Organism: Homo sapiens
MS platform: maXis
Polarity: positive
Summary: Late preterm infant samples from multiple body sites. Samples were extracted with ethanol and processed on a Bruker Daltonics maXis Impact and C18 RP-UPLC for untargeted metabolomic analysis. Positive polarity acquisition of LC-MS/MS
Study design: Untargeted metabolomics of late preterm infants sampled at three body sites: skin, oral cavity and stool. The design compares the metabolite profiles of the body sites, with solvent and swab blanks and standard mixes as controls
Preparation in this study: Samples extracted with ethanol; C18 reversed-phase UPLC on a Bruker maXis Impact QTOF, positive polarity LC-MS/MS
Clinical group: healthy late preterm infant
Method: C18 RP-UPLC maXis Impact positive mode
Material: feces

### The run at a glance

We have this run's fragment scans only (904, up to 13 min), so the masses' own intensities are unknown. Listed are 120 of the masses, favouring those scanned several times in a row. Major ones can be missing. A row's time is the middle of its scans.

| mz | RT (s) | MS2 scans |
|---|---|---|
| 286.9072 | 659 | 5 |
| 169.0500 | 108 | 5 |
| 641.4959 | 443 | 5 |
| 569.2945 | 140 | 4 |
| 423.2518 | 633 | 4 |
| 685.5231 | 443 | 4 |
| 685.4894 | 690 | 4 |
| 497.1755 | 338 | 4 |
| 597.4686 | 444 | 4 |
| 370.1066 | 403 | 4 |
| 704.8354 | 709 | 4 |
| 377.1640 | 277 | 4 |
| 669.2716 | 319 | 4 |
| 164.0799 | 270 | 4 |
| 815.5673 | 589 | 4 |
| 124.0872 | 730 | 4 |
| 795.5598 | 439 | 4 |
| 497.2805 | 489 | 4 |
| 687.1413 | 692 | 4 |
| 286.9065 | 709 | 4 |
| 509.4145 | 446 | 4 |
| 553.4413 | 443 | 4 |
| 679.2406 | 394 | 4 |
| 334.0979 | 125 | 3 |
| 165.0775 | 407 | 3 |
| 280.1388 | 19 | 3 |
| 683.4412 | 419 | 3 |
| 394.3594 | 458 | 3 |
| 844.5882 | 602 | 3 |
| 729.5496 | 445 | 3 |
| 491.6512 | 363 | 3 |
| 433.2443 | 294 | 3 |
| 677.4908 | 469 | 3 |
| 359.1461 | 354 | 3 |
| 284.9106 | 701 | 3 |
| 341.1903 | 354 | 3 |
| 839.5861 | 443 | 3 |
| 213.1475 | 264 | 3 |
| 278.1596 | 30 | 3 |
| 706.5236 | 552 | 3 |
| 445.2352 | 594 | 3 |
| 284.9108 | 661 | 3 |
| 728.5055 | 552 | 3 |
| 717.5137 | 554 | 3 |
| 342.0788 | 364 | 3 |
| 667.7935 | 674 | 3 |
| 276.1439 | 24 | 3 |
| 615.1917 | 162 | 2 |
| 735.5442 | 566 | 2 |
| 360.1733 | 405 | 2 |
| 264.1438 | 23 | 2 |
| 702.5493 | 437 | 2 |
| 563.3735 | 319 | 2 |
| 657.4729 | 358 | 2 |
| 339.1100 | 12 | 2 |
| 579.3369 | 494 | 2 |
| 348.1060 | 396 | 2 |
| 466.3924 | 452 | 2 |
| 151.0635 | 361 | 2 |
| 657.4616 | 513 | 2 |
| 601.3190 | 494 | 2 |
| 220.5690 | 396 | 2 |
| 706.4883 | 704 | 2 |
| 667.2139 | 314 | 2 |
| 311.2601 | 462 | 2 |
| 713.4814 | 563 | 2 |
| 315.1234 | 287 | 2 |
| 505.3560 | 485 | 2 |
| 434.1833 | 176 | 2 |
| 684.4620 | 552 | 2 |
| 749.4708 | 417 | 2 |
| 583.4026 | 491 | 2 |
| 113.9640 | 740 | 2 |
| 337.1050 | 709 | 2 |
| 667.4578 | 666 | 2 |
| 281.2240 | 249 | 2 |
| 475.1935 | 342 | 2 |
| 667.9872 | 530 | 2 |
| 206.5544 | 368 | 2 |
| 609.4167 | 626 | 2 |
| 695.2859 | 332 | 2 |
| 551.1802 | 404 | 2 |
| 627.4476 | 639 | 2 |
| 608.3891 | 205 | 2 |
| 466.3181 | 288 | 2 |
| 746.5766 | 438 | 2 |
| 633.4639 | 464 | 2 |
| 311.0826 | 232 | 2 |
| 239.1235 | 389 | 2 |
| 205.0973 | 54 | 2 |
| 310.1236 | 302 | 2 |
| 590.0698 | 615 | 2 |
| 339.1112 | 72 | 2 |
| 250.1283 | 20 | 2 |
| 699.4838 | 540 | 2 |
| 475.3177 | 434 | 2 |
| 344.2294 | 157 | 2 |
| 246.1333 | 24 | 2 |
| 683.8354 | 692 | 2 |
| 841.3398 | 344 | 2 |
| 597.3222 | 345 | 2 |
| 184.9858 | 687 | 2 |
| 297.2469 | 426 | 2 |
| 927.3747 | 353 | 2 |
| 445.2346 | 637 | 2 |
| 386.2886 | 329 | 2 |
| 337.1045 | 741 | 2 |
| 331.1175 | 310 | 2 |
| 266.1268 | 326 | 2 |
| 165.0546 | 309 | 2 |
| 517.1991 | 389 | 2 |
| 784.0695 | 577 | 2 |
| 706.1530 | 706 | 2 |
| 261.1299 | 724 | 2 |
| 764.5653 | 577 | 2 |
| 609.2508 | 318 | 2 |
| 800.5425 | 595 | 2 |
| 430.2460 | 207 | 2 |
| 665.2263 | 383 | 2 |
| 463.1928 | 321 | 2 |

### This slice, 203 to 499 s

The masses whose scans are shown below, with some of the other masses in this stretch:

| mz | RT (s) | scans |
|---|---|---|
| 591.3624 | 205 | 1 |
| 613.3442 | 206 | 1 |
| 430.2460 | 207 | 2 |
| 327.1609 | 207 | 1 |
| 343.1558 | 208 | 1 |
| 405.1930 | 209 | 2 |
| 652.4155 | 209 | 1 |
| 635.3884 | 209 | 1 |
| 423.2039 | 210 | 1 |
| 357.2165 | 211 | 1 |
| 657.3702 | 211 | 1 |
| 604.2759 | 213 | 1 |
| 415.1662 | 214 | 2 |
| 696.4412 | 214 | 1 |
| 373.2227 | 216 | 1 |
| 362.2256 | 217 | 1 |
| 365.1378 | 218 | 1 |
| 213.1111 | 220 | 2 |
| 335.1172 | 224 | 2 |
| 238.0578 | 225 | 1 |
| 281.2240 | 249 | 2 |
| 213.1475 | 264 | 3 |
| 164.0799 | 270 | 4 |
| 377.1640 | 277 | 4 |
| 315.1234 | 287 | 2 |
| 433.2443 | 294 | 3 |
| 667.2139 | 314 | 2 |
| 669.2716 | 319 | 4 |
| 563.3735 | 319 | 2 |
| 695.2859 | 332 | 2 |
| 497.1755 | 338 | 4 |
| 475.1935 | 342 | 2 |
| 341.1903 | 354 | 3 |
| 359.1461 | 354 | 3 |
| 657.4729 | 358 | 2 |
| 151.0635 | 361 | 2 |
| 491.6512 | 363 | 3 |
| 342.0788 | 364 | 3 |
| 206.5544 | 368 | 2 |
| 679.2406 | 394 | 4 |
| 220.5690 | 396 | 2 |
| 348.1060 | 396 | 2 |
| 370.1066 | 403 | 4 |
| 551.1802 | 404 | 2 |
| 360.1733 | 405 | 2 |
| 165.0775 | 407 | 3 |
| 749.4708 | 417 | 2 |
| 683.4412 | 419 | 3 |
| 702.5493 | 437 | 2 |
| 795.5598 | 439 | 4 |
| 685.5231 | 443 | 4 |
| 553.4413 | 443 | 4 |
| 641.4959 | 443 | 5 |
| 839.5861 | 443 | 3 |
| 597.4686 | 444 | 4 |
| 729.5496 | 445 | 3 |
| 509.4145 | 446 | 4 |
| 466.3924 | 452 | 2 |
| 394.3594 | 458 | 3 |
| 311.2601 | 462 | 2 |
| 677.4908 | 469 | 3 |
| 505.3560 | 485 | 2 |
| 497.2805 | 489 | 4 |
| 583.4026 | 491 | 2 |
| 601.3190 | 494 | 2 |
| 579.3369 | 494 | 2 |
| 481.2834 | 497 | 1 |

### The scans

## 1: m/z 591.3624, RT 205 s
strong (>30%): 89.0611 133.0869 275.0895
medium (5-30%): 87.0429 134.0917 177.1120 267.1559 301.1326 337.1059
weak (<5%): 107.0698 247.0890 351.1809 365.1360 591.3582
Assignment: [M+H]+ of C26H54O14, probably HO-PEG13-OH, OCCOCCOCCOCCOCCOCCOCCOCCOCCOCCOCCOCCOCCO. A better scan would help confirm this. Estimated probability 0.71.
Chance of each structure for C26H54O14 [M+H]+: HO-PEG13-OH, OCCOCCOCCOCCOCCOCCOCCOCCOCCOCCOCCOCCOCCO (0.71); other (0.29)
Fragment ions: 87.0429 = C4H7O2+; 89.0611 = C4H9O2+ from *CCOCCO; 107.0698 = C4H11O3+ from *OCCOCCO; 133.0869 = C6H13O3+ from *CCOCCOCCO; 177.1120 = C8H17O4+ from *CCOCCOCCOCCO; 301.1326 = C14H21O7+; 591.3582 = precursor

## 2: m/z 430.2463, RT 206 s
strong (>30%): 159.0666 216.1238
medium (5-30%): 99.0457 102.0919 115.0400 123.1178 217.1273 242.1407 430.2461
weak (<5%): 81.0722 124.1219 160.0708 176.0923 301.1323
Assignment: [M+H]+ of C21H35NO8, probably COC(=O)CCC(=O)OCCN1C(C)(C)CC(OC(=O)CCC(=O)OC)CC1(C)C. Estimated probability 0.78.
Chance of each structure for C21H35NO8 [M+H]+: COC(=O)CCC(=O)OCCN1C(C)(C)CC(OC(=O)CCC(=O)OC)CC1(C)C (0.78); other (0.22)
Fragment ions: 99.0457 = C5H7O2+; 102.0919 = C5H12NO+; 115.0400 = C5H7O3+ from *C(=O)CCC(=O)OC; 123.1178 = C9H15+; 159.0666 = C7H11O4+ from *CCOC(=O)CCC(=O)OC; 176.0923 = C7H14NO4+; 216.1238 = C10H18NO4+; 242.1407 = C12H20NO4+; 301.1323 = C14H21O7+; 430.2461 = precursor

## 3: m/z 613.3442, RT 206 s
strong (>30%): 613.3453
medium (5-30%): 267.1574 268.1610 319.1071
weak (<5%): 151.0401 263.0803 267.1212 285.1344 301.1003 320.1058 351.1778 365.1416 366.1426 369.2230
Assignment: Comes out with scan 1, and the two masses fit one molecule, C26H54O14, as [M+H]+ there and [M+Na]+ here. So this ion is probably C26H54NaO14+.

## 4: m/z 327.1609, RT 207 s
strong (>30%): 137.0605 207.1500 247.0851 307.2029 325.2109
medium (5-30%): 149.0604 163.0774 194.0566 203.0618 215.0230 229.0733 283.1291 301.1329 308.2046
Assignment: The ion is C20H23O4+. A better scan would help confirm this. Some main peaks are unassigned, so the spectrum may be mixed.

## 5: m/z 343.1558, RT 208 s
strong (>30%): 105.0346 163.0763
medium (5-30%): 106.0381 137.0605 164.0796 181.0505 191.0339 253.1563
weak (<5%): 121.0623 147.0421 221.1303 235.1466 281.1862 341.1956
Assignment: [M+H]+ of C20H22O5; best candidate, uncertain: Di(propylene glycol) dibenzoate, CC(COCC(C)OC(=O)c1ccccc1)OC(=O)c1ccccc1. Estimated probability 0.58.
Chance of each structure for C20H22O5 [M+H]+: Di(propylene glycol) dibenzoate, CC(COCC(C)OC(=O)c1ccccc1)OC(=O)c1ccccc1 (0.58); 2-(2-benzoyloxypropoxy)propyl benzoate, CC(COC(=O)c1ccccc1)OCC(C)OC(=O)c1ccccc1 (0.11); 3-(3-benzoyloxypropoxy)propyl benzoate, O=C(OCCCOCCCOC(=O)c1ccccc1)c1ccccc1 (0.10); 2-(1-benzoyloxypropan-2-yloxy)propyl benzoate, CC(COC(=O)c1ccccc1)OC(C)COC(=O)c1ccccc1 (0.09); other (0.12)
Fragment ions: 105.0346 = C7H5O+; 137.0605 = C8H9O2+; 163.0763 = C10H11O2+; 181.0505 = C9H9O4+; 191.0339 = C10H7O4+; 235.1466 = C18H19+

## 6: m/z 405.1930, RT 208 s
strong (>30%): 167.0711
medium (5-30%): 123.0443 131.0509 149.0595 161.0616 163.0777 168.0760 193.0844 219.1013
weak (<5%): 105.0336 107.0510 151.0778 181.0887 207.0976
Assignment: Likely formula C22H28O7 ([M+H]+, ion C22H29O7+). Estimated probability 0.72.
Fragment ions: 105.0336 = C7H5O+; 107.0510 = C7H7O+; 123.0443 = C7H7O2+; 131.0509 = C9H7O+; 149.0595 = C9H9O2+; 151.0778 = C9H11O2+; 161.0616 = C10H9O2+; 163.0777 = C10H11O2+; 167.0711 = C9H11O3+; 193.0844 = C11H13O3+; 219.1013 = C13H15O3+

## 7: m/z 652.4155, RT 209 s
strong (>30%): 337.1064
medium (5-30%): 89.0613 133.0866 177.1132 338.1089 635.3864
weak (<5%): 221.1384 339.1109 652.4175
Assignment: Best ion formula, uncertain: C28H62NO15+.

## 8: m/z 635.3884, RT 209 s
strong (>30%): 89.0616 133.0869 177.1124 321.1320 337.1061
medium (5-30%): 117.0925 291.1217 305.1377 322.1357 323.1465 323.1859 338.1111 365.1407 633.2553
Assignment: [M+H]+ of C28H58O15, probably HO-PEG14-OH, OCCOCCOCCOCCOCCOCCOCCOCCOCCOCCOCCOCCOCCOCCO. Estimated probability 0.78. Class: Organooxygen compounds.
Chance of each structure for C28H58O15 [M+H]+: HO-PEG14-OH, OCCOCCOCCOCCOCCOCCOCCOCCOCCOCCOCCOCCOCCOCCO (0.78); other (0.22)
Fragment ions: 89.0616 = C4H9O2+ from *CCOCCO; 117.0925 = C6H13O2+; 133.0869 = C6H13O3+ from *CCOCCOCCO; 177.1124 = C8H17O4+ from *CCOCCOCCOCCO; 291.1217 = C16H19O5+; 305.1377 = C17H21O5+; 323.1859 = C18H27O5+

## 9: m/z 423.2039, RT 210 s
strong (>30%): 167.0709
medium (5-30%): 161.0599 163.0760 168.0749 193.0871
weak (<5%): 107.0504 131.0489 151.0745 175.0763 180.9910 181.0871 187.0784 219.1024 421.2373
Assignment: [M+H]+ of C22H30O8; best candidate, uncertain: 5,5'-Dimethoxysecoisolariciresinol, COc1cc(CC(CO)C(CO)Cc2cc(OC)c(O)c(OC)c2)cc(OC)c1O. Estimated probability 0.54.
Chance of each structure for C22H30O8 [M+H]+: 5,5'-Dimethoxysecoisolariciresinol, COc1cc(CC(CO)C(CO)Cc2cc(OC)c(O)c(OC)c2)cc(OC)c1O (0.54); COc1cc(CC(O)C(O)CC(O)CCc2cc(OC)c(O)c(OC)c2)ccc1O (0.04); other (0.42)
Fragment ions: 161.0599 = C10H9O2+; 163.0760 = C10H11O2+; 167.0709 = C9H11O3+; 193.0871 = C11H13O3+; 219.1024 = C13H15O3+

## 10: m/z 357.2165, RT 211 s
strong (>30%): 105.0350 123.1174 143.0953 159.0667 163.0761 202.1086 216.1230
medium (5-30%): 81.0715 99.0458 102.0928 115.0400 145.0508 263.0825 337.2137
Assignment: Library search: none. No confident formula. Mass differences fit HF to 337.2137. Low-mass fragments fit 81.0715 C6H9+.

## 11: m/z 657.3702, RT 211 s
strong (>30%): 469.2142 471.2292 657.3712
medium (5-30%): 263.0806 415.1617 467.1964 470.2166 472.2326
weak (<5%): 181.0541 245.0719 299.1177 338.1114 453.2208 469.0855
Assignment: Elutes with scan 8, and together they fit one molecule, C28H58O15, as [M+H]+ there and [M+Na]+ here. The ion is then C28H58NaO15+.

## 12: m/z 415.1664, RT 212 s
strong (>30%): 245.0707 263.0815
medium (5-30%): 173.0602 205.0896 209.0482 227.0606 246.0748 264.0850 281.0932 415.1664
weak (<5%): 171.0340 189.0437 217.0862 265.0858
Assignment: Best ion formula, uncertain: C30H23O2+. Possibly formed in the source. Some main peaks are unassigned, so the spectrum may be mixed.

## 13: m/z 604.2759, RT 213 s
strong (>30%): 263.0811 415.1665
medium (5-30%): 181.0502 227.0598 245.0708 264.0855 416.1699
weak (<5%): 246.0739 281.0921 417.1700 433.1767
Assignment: Likely formula C30H39N5O7 ([M+Na]+, ion C30H39N5NaO7+). Another ion of the same compound would help confirm this. Estimated probability 0.76.

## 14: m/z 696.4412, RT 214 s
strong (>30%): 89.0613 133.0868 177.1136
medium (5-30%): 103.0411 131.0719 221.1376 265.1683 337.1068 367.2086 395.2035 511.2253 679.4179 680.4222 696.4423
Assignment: [M+NH4]+ of C30H62O16, probably HO-PEG15-OH, OCCOCCOCCOCCOCCOCCOCCOCCOCCOCCOCCOCCOCCOCCOCCO. A better scan would help confirm this. Estimated probability 0.76.
Chance of each structure for C30H62O16 [M+NH4]+: HO-PEG15-OH, OCCOCCOCCOCCOCCOCCOCCOCCOCCOCCOCCOCCOCCOCCOCCO (0.76); other (0.24)
Fragment ions: 89.0613 = C4H9O2+ from *CCOCCO; 103.0411 = C4H7O3+; 131.0719 = C6H11O3+; 133.0868 = C6H13O3+ from *CCOCCOCCO; 177.1136 = C8H17O4+ from *CCOCCOCCOCCO; 221.1376 = C10H21O5+ from *CCOCCOCCOCCOCCO; 511.2253 = C18H39O16+; 679.4179 = C30H63O16+ loss of NH3; 696.4423 = precursor

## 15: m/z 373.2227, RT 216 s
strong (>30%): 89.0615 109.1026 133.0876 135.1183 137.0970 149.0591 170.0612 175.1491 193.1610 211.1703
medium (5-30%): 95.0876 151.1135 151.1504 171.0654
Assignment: Likely formula C19H32O7 ([M+H]+, ion C19H33O7+). Estimated probability 0.92.
Fragment ions: 89.0615 = C4H9O2+; 95.0876 = C7H11+; 109.1026 = C8H13+; 133.0876 = C6H13O3+; 135.1183 = C10H15+; 137.0970 = C9H13O+; 149.0591 = C9H9O2+; 151.1135 = C10H15O+; 151.1504 = C11H19+; 175.1491 = C13H19+; 193.1610 = C13H21O+; 211.1703 = C13H23O2+

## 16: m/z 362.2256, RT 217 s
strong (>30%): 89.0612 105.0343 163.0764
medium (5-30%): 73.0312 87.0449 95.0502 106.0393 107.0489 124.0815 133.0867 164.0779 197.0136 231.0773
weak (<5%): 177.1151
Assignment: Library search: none. No confident formula. Low-mass fragments fit 89.0612 C4H9O2+, 87.0449 C4H7O2+. Often a marker: 89.0612 (polyethylene glycol unit); isomers are possible.

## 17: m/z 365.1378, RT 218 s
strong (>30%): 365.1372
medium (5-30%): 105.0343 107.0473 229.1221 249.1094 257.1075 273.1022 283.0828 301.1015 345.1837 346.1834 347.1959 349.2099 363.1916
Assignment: Best ion formula, uncertain: C20H22NaO5+. A better scan would help confirm this.

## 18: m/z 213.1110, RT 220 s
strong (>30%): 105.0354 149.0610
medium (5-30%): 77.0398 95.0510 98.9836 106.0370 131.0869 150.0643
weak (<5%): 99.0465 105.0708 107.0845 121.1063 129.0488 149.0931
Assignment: Best ion formula, uncertain: C11H17O4+. A better scan would help confirm this. Estimated probability 0.63.
Fragment ions: 77.0398 = C6H5+; 95.0510 = C6H7O+; 105.0354 = C7H5O+; 131.0869 = C10H11+; 149.0610 = C9H9O2+

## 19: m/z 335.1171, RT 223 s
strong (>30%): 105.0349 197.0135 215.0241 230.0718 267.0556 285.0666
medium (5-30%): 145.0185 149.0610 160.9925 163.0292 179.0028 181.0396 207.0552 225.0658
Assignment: Likely metal adduct ion. Estimated probability 0.66.

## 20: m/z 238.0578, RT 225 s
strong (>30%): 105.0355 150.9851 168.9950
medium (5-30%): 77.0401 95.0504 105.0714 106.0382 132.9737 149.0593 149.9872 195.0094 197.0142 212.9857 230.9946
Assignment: Reads as iron adduct ion (FeC7H20NO2S+). Estimated probability 0.82.

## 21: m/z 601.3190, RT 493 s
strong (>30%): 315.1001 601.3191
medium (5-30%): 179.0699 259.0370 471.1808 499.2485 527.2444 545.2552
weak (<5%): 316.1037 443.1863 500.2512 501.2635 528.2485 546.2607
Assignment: Likely formula C28H51O10P ([M+Na]+, ion C28H51NaO10P+). A better scan would help confirm this. Estimated probability 0.73.
Fragment ions: 471.1808 = C20H33NaO9P+; 527.2444 = C24H41NaO9P+ loss of C4H10O; 545.2552 = C24H43NaO10P+ loss of C4H8; 601.3191 = precursor

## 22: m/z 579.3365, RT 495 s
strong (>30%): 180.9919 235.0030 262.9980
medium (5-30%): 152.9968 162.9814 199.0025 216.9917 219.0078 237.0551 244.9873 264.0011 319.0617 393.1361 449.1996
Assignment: Elutes with scan 21, and together they fit one molecule, C28H51O10P, as [M+Na]+ there and [M+H]+ here. The ion is then C28H52O10P+.

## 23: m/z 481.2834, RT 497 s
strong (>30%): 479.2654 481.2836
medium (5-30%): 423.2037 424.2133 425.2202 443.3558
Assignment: Best ion formula, uncertain: C32H37N2O2+. A better scan would help confirm this.

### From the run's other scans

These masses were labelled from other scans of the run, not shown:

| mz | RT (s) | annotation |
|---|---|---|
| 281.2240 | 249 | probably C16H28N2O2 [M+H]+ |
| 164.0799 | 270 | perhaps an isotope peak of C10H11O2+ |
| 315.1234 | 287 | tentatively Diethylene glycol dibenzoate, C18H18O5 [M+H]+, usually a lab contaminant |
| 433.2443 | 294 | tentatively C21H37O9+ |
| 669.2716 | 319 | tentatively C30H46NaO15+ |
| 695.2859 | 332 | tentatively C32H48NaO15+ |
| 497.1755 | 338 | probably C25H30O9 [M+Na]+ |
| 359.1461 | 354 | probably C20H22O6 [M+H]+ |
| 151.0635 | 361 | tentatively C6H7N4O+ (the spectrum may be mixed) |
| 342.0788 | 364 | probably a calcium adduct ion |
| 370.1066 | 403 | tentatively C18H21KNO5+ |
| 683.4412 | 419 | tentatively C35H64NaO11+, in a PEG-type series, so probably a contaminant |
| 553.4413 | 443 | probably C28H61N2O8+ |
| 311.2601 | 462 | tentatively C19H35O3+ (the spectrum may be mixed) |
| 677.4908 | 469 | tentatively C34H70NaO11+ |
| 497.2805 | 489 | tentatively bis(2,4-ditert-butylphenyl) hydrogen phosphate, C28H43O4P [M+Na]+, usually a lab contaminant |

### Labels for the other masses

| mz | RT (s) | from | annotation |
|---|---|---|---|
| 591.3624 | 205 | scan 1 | likely HO-PEG13-OH, C26H54O14 [M+H]+, usually a lab contaminant |
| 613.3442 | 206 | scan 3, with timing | probably [M+Na]+ of the molecule that gives 591.3624 (likely HO-PEG13-OH), usually a lab contaminant |
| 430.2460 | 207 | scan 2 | likely COC(=O)CCC(=O)OCCN1C(C)(C)CC(OC(=O)CCC(=O)OC)CC1(C)C, C21H35NO8 [M+H]+, usually a lab contaminant |
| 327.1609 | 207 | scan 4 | probably C20H23O4+ (the spectrum may be mixed) |
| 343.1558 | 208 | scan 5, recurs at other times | tentatively Di(propylene glycol) dibenzoate, C20H22O5 [M+H]+, usually a lab contaminant (perhaps background, or a peak's tail) |
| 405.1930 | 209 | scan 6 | probably C22H28O7 [M+H]+ |
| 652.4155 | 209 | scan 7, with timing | probably [M+NH4]+ of the molecule that gives 635.3884 (likely HO-PEG14-OH), usually a lab contaminant |
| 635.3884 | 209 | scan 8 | likely HO-PEG14-OH, C28H58O15 [M+H]+, usually a lab contaminant |
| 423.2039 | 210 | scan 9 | tentatively 5,5'-Dimethoxysecoisolariciresinol, C22H30O8 [M+H]+ |
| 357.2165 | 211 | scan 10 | unassigned |
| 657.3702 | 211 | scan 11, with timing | probably [M+Na]+ of the molecule that gives 635.3884 (likely HO-PEG14-OH), usually a lab contaminant |
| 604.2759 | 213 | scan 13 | probably C30H39N5O7 [M+Na]+ |
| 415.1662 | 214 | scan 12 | tentatively C30H23O2+ (the spectrum may be mixed) |
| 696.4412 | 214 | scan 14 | likely HO-PEG15-OH, C30H62O16 [M+NH4]+, usually a lab contaminant |
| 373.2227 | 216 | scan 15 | probably C19H32O7 [M+H]+ |
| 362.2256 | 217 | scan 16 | unassigned |
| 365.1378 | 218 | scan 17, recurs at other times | tentatively C20H22NaO5+ (perhaps background, or a peak's tail) |
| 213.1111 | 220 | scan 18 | tentatively C11H17O4+ |
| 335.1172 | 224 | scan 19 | probably a metal adduct ion |
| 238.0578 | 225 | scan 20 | probably an iron adduct ion |
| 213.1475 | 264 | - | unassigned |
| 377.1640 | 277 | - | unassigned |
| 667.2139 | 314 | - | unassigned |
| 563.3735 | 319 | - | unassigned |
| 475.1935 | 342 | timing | probably [M+H]+ of the molecule that gives 497.1755 (C25H30O9) |
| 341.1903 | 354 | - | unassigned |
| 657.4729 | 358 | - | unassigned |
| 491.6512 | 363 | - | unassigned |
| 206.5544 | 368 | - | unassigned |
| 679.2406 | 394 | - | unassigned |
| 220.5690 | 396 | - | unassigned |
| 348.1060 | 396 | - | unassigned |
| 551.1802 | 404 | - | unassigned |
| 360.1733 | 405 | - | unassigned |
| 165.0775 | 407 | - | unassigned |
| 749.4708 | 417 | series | probably an ethoxylated polymer, in a series 44.026 Da apart in neutral mass |
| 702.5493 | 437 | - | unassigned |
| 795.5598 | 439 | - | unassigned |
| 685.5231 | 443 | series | probably an ethoxylated polymer, in a series 44.026 Da apart in neutral mass |
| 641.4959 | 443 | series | probably an ethoxylated polymer, in a series 44.026 Da apart in neutral mass |
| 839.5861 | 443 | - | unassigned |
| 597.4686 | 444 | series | probably an ethoxylated polymer, in a series 44.026 Da apart in neutral mass |
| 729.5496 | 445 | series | probably an ethoxylated polymer, in a series 44.026 Da apart in neutral mass |
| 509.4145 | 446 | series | probably an ethoxylated polymer, in a series 44.026 Da apart in neutral mass |
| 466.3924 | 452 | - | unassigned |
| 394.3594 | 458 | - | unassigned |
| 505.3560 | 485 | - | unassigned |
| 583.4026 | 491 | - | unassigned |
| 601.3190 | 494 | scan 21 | probably C28H51O10P [M+Na]+ |
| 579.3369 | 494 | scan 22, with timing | probably [M+H]+ of the molecule that gives 601.3190 (C28H51O10P) |
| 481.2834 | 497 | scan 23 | tentatively C32H37N2O2+ |

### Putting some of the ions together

- At 205 s, 2 masses probably come from one molecule, likely HO-PEG13-OH (C26H54O14), usually a lab contaminant: 591.3624 [M+H]+ and 613.3442 [M+Na]+.
- At 209 s, 3 masses probably come from one molecule, likely HO-PEG14-OH (C28H58O15), usually a lab contaminant: 635.3884 [M+H]+, 657.3702 [M+Na]+ and 652.4155 [M+NH4]+.
- At 338 s, 2 masses probably come from one molecule, C25H30O9: 497.1755 [M+Na]+ and 475.1935 [M+H]+.
- At 494 s, 2 masses probably come from one molecule, C28H51O10P: 601.3190 [M+Na]+ and 579.3369 [M+H]+.